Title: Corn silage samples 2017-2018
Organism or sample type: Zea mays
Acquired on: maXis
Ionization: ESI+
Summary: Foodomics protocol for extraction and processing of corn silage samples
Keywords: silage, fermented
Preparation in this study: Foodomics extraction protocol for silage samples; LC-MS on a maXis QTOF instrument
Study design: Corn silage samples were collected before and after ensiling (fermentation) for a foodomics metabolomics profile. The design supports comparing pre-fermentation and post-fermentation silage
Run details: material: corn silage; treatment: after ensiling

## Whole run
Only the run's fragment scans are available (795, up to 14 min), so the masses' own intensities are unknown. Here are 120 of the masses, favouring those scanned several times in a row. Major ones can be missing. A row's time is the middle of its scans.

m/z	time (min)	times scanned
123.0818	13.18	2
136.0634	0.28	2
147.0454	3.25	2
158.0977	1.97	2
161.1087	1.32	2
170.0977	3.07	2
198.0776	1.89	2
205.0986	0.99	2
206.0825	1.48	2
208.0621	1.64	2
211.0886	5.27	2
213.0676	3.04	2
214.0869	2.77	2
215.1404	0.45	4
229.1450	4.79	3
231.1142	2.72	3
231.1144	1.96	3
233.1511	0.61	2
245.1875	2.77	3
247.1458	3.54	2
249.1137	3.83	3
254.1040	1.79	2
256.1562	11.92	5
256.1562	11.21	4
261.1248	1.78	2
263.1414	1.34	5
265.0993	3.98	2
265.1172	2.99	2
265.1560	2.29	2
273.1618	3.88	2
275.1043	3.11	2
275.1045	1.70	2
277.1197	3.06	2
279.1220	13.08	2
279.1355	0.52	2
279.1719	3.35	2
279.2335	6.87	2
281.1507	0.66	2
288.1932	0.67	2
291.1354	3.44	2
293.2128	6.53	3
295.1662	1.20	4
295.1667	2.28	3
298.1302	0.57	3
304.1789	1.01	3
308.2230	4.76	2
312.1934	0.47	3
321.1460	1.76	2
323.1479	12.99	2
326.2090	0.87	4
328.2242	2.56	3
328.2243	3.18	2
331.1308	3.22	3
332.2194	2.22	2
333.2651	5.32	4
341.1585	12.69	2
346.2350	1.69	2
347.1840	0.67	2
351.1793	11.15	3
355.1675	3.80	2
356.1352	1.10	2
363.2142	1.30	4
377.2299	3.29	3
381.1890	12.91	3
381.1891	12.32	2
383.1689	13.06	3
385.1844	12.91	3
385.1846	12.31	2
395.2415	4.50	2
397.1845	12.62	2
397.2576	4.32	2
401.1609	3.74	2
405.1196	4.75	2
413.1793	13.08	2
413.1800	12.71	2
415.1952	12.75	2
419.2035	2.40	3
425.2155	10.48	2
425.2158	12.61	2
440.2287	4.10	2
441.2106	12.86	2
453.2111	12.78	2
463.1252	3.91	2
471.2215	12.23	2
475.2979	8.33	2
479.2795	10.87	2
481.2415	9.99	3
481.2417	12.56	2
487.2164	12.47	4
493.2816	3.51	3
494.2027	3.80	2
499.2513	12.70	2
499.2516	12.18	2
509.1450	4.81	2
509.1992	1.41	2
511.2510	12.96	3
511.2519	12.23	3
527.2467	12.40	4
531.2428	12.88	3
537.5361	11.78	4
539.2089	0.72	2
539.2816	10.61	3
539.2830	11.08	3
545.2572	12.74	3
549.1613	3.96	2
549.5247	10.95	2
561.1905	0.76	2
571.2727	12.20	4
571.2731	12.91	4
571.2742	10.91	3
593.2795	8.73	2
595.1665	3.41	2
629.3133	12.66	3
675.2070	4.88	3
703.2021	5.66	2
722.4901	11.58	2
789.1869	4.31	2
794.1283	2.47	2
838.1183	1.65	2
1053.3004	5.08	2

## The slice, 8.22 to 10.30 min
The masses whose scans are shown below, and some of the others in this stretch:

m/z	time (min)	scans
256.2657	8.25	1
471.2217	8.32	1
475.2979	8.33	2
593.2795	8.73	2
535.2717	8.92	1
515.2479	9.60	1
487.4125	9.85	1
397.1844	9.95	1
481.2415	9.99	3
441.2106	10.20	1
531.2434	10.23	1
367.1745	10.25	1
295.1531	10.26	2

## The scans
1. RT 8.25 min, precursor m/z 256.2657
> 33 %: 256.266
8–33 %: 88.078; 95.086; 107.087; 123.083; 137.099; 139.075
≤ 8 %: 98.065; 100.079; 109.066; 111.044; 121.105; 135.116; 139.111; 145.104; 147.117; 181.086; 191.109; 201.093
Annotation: Ion formula C16H34NO+; adduct and structure open. This scan alone may not settle the call.

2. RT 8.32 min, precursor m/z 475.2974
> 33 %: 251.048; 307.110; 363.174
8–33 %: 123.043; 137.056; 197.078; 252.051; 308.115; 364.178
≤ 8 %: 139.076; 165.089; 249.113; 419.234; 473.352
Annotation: Tentatively bis(2,4-ditert-butylphenyl) hydrogen phosphate, CC(C)(C)c1ccc(OP(=O)(O)Oc2ccc(C(C)(C)C)cc2C(C)(C)C)c(C(C)(C)C)c1 (C28H43O4P, [M+H]+). Confidence 0.55. Likely class: Organic phosphoric acids and derivatives.
Candidates for C28H43O4P [M+H]+, with the chance of each:
  bis(2,4-ditert-butylphenyl) hydrogen phosphate, CC(C)(C)c1ccc(OP(=O)(O)Oc2ccc(C(C)(C)C)cc2C(C)(C)C)c(C(C)(C)C)c1 (0.55)
  something else (0.45)
Peak formulas, by exact mass:
  363.174 = C20H28O4P+
  307.110 = C16H20O4P+
  251.048 = C12H12O4P+

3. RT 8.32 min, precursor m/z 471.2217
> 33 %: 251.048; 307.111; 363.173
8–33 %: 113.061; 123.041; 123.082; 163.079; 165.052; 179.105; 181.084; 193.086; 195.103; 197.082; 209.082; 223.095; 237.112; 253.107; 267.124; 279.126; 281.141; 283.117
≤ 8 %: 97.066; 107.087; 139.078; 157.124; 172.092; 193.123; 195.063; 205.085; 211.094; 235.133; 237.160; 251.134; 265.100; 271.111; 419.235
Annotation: Fragments with one fitting formula: 139.078 C8H11O2+, 123.082 C8H11O+, 107.087 C8H11+.

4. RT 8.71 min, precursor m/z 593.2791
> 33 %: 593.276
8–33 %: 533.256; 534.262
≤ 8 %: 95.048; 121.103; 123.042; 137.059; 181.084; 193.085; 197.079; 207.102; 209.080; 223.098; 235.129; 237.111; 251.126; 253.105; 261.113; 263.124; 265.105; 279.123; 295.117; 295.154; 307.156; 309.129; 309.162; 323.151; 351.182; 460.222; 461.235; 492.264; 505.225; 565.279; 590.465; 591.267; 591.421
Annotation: Losses from the precursor: C2H4O2 to 533.256. Fragments with one fitting formula: 121.103 C9H13+.

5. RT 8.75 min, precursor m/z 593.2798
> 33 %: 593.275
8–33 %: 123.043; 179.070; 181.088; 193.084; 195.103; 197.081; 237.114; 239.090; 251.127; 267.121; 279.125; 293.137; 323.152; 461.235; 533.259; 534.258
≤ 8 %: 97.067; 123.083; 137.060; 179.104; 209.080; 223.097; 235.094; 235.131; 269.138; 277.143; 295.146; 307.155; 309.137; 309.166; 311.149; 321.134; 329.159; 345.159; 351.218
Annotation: Losses from the precursor: C2H4O2 to 533.259, C5H8O4 to 461.235. Fragments with one fitting formula: 123.083 C8H11O+, 97.067 C6H9O+.

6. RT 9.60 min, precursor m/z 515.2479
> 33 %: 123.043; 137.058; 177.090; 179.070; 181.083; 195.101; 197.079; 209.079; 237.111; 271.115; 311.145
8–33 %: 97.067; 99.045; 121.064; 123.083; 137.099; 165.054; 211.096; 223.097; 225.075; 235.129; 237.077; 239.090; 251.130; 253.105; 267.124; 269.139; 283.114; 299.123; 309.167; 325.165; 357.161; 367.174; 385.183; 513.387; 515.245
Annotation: Ion C23H40NaO11+, likely [M+Na]+ of C23H40O11; structure open. Confidence 0.71.
Peak formulas, by exact mass:
  515.245 = C23H40NaO11+ (precursor)
  367.174 = C17H28NaO7+
  357.161 = C17H25O8+
  325.165 = C15H26NaO6+
  271.115 = C20H15O+
  251.130 = C14H19O4+
  237.111 = C11H18NaO4+
  225.075 = C9H14NaO5+
  211.096 = C9H16NaO4+
  197.079 = C8H14NaO4+
  195.101 = C9H16NaO3+
  179.070 = C8H12NaO3+
  177.090 = C9H14NaO2+
  165.054 = C7H10NaO3+
  137.099 = C9H13O+
  137.058 = C6H10NaO2+
  123.043 = C5H8NaO2+
  121.064 = C6H10NaO+
  99.045 = C5H7O2+
  97.067 = C6H9O+

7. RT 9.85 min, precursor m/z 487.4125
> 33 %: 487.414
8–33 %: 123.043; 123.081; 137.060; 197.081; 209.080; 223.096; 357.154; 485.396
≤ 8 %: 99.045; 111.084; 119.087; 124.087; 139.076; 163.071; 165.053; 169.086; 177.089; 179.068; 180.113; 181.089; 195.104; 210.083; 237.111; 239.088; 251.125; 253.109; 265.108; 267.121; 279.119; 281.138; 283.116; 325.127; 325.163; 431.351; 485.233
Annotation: Losses from the precursor: C4H8 to 431.351. Fragments with one fitting formula: 119.087 C9H11+.

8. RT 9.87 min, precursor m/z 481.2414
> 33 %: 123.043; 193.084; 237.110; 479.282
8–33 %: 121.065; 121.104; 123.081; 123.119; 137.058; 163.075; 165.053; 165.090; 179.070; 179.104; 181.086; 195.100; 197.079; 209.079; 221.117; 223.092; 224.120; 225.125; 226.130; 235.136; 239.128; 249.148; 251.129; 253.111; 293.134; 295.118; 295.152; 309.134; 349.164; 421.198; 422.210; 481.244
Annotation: Fragments with one fitting formula: 123.119 C9H15+, 121.104 C9H13+.

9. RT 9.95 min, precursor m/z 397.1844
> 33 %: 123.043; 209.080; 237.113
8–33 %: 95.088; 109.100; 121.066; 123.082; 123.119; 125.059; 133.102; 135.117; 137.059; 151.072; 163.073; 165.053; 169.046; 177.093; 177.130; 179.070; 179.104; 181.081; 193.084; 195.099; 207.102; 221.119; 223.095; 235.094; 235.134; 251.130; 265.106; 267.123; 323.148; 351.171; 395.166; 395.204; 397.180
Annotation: Ion C18H30NaO8+, likely [M+Na]+ of C18H30O8; structure open. Confidence 0.87.
Peak formulas, by exact mass:
  323.148 = C15H24NaO6+
  265.106 = C12H18NaO5+
  251.130 = C14H19O4+
  235.134 = C12H20NaO3+
  223.095 = C10H16NaO4+
  209.080 = C9H14NaO4+
  195.099 = C9H16NaO3+
  193.084 = C9H14NaO3+
  179.070 = C8H12NaO3+
  177.130 = C12H17O+
  177.093 = C11H13O2+
  165.053 = C7H10NaO3+
  163.073 = C8H12NaO2+
  137.059 = C6H10NaO2+
  133.102 = C10H13+
  125.059 = C5H10NaO2+
  123.119 = C9H15+
  123.082 = C8H11O+
  123.043 = C5H8NaO2+
  121.066 = C8H9O+
  95.088 = C7H11+

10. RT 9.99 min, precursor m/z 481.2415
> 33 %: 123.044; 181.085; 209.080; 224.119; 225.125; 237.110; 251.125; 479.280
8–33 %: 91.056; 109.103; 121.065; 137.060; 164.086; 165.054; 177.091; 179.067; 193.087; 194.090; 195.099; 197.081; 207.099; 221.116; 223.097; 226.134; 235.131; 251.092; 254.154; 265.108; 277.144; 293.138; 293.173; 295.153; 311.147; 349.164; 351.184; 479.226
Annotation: Fragments with one fitting formula: 109.103 C8H13+, 91.056 C7H7+. Possible markers: 91.056 (benzyl or tropylium).

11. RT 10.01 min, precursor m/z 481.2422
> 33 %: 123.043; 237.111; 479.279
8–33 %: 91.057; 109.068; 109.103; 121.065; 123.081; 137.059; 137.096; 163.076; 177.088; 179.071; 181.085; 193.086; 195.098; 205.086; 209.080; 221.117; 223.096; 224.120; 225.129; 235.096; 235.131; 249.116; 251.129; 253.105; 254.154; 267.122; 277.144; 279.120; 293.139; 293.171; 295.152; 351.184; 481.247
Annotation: Fragments with one fitting formula: 109.103 C8H13+.

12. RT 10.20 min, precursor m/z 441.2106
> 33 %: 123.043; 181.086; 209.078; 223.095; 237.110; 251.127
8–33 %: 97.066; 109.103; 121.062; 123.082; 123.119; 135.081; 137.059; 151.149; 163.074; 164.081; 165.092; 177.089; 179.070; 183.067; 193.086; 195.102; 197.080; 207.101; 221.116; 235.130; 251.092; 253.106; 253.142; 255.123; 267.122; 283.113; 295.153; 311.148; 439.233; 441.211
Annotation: Losses from the precursor: C6H10O4 to 295.153. Fragments with one fitting formula: 151.149 C11H19+, 123.119 C9H15+, 109.103 C8H13+.

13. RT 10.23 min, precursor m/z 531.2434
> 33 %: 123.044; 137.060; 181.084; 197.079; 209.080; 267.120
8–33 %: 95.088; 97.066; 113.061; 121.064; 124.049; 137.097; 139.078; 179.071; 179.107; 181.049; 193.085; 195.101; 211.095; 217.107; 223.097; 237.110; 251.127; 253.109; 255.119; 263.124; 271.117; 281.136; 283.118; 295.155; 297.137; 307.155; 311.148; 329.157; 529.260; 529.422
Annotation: Fragments with one fitting formula: 139.078 C8H11O2+, 95.088 C7H11+.

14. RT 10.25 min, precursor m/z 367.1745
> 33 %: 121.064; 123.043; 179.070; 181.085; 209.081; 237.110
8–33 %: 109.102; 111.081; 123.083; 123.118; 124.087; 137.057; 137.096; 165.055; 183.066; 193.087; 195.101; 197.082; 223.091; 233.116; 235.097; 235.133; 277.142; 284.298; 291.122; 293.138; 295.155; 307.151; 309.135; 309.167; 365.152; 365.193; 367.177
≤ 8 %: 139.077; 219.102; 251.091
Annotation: Ion formula probably C17H28NaO7+. The call may need more than this one scan. Confidence 0.68.
Peak formulas, by exact mass:
  367.177 = C17H28NaO7+ (precursor)
  293.138 = C14H22NaO5+
  291.122 = C14H20NaO5+
  277.142 = C14H22NaO4+
  251.091 = C11H16NaO5+
  237.110 = C11H18NaO4+
  235.133 = C12H20NaO3+
  235.097 = C11H16NaO4+
  233.116 = C12H18NaO3+
  219.102 = C11H16NaO3+
  209.081 = C9H14NaO4+
  197.082 = C10H13O4+
  195.101 = C9H16NaO3+
  181.085 = C8H14NaO3+
  179.070 = C8H12NaO3+
  139.077 = C8H11O2+
  137.096 = C9H13O+
  123.118 = C9H15+
  123.043 = C5H8NaO2+
  121.064 = C6H10NaO+
  111.081 = C7H11O+
  109.102 = C8H13+

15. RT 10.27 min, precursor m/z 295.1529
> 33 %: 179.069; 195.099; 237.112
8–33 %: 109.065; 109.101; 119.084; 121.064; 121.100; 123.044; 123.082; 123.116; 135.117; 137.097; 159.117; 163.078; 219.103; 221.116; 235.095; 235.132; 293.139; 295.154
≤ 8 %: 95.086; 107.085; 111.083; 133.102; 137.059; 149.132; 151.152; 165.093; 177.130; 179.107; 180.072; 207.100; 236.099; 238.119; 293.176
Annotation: Losses from the precursor: C2H4O2 to 235.132. Fragments with one fitting formula: 111.083 C7H11O+.

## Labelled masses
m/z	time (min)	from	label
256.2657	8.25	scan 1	probably C16H34NO+
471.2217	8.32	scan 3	unassigned
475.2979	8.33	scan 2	tentatively bis(2,4-ditert-butylphenyl) hydrogen phosphate, C28H43O4P [M+H]+, usually a lab contaminant
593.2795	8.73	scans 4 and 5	unassigned
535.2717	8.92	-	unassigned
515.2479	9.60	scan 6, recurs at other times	probably C23H40O11 [M+Na]+ (perhaps background, or a peak's tail)
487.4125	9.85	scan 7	unassigned
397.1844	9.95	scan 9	probably C18H30O8 [M+Na]+
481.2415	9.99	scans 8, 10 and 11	unassigned
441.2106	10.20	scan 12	unassigned
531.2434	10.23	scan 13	unassigned
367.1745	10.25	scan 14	tentatively C17H28NaO7+
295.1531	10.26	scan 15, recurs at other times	unassigned (perhaps background, or a peak's tail)